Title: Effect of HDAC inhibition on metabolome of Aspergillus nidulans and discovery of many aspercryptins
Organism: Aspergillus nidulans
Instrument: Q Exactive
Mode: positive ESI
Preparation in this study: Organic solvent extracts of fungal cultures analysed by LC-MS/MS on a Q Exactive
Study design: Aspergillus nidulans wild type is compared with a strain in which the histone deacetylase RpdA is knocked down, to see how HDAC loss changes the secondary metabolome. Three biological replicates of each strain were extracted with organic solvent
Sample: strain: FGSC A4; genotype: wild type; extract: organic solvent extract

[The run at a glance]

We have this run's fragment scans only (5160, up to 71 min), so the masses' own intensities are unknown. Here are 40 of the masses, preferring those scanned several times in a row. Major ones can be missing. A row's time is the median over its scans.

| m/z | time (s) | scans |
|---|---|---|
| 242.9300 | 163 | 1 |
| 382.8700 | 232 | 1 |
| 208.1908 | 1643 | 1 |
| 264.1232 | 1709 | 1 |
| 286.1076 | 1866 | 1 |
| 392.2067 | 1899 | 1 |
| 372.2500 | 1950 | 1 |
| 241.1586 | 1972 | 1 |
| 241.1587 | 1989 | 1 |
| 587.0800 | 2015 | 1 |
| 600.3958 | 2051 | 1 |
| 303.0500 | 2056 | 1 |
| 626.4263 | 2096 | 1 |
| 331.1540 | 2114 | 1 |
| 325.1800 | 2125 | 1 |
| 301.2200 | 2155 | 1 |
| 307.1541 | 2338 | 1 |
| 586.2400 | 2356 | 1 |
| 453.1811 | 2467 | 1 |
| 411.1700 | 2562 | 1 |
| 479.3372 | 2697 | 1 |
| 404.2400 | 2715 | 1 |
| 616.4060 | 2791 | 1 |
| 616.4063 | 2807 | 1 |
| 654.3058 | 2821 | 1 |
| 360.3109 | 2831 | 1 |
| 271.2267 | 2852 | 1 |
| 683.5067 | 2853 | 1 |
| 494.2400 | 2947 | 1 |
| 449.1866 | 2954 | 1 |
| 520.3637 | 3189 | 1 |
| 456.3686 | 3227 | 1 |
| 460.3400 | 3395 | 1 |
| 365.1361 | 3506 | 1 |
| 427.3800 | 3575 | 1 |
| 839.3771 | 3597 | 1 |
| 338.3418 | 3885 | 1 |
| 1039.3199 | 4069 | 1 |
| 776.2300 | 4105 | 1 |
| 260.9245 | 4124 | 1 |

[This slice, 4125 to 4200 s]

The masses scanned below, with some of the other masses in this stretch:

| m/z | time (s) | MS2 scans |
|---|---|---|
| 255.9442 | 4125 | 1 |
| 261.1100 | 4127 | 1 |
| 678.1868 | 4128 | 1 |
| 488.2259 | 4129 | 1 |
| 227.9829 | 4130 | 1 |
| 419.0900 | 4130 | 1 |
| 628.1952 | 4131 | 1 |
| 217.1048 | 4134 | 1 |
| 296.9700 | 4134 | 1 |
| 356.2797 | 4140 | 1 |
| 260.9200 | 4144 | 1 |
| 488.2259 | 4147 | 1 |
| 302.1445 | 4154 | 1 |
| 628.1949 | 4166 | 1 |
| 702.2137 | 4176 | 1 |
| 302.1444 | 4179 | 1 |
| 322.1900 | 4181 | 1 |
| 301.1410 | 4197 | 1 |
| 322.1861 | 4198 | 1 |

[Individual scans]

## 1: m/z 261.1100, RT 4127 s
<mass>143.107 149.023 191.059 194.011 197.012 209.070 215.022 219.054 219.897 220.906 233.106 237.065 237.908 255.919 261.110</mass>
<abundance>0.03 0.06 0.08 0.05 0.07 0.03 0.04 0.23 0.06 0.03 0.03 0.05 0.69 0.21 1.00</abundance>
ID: Tentative composition C13H18NaO4+. Another ion of the same compound would help confirm this. Much of the strong signal is not assigned to this ion.

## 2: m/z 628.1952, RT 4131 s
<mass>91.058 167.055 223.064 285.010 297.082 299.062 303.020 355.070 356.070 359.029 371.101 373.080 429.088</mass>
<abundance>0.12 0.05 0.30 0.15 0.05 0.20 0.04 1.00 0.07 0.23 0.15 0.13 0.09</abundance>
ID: Reads as siloxane background ion.

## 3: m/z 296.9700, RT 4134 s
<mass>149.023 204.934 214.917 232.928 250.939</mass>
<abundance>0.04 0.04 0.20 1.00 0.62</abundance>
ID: Reads as inorganic or metal-containing ion.

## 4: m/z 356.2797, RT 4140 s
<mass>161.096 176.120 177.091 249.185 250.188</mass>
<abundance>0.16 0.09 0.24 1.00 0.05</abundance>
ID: Likely formula C20H34O4 ([M+NH4]+, ion C20H38NO4+). Much of the strong signal is not assigned to this ion.

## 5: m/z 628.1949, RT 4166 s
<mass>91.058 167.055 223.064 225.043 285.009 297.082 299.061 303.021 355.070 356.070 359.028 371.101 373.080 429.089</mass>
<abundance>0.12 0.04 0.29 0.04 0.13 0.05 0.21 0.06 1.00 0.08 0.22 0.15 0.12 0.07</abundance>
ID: Reads as siloxane background ion.

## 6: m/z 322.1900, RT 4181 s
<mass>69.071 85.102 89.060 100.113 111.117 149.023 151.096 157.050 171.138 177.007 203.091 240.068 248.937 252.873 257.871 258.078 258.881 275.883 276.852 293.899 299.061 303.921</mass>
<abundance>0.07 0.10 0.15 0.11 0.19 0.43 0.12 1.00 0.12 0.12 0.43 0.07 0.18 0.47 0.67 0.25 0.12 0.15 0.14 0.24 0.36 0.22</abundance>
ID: Low-mass fragments fit 111.117 C8H15+, 100.113 C6H14N+, 89.060 C4H9O2+, 85.102 C6H13+, 69.071 C5H9+. Formula: undetermined. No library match.

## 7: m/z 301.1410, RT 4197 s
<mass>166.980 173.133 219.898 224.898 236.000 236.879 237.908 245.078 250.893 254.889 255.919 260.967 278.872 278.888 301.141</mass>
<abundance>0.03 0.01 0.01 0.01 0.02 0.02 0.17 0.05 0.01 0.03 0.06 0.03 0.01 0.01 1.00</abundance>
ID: Tentative composition C16H22NaO4+.

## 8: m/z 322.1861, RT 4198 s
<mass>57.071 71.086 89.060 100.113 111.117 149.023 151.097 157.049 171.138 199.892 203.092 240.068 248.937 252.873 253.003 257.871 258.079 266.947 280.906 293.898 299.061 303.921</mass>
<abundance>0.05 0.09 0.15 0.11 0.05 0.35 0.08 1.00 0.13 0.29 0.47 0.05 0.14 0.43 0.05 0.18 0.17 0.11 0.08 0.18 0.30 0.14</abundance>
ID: Tentative composition C14H28NO7+.
Peak assignments: m/z 57.071 C4H9+ | m/z 71.086 C5H11+ | m/z 89.060 C4H9O2+ | m/z 100.113 C6H14N+ | m/z 111.117 C8H15+ | m/z 149.023 C8H5O3+ | m/z 151.097 C6H15O4+ | m/z 157.049 C7H9O4+ | m/z 171.138 C10H19O2+ | m/z 203.092 C9H15O5+

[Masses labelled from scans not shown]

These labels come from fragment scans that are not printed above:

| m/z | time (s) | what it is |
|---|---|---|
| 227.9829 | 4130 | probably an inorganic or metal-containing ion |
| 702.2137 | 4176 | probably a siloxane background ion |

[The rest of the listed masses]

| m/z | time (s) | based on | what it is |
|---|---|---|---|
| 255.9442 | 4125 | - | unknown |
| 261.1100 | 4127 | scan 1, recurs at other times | tentatively C13H18NaO4+ (the spectrum may be mixed) (perhaps background, or a peak's tail) |
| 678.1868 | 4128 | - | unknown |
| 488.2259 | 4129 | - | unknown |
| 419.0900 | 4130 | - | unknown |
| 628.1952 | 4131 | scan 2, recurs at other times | probably a siloxane background ion (perhaps background, or a peak's tail) |
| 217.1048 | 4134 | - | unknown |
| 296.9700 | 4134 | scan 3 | probably an inorganic or metal-containing ion |
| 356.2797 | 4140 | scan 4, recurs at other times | probably C20H34O4 [M+NH4]+ (the spectrum may be mixed) (perhaps background, or a peak's tail) |
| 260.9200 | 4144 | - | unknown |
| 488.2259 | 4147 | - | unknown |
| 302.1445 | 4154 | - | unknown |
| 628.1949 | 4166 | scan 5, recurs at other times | probably a siloxane background ion (perhaps background, or a peak's tail) |
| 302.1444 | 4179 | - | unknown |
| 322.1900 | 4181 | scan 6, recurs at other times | unknown (perhaps background, or a peak's tail) |
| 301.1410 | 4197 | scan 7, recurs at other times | tentatively C16H22NaO4+ (perhaps background, or a peak's tail) |
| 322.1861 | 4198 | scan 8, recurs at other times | tentatively C14H28NO7+ (perhaps background, or a peak's tail) |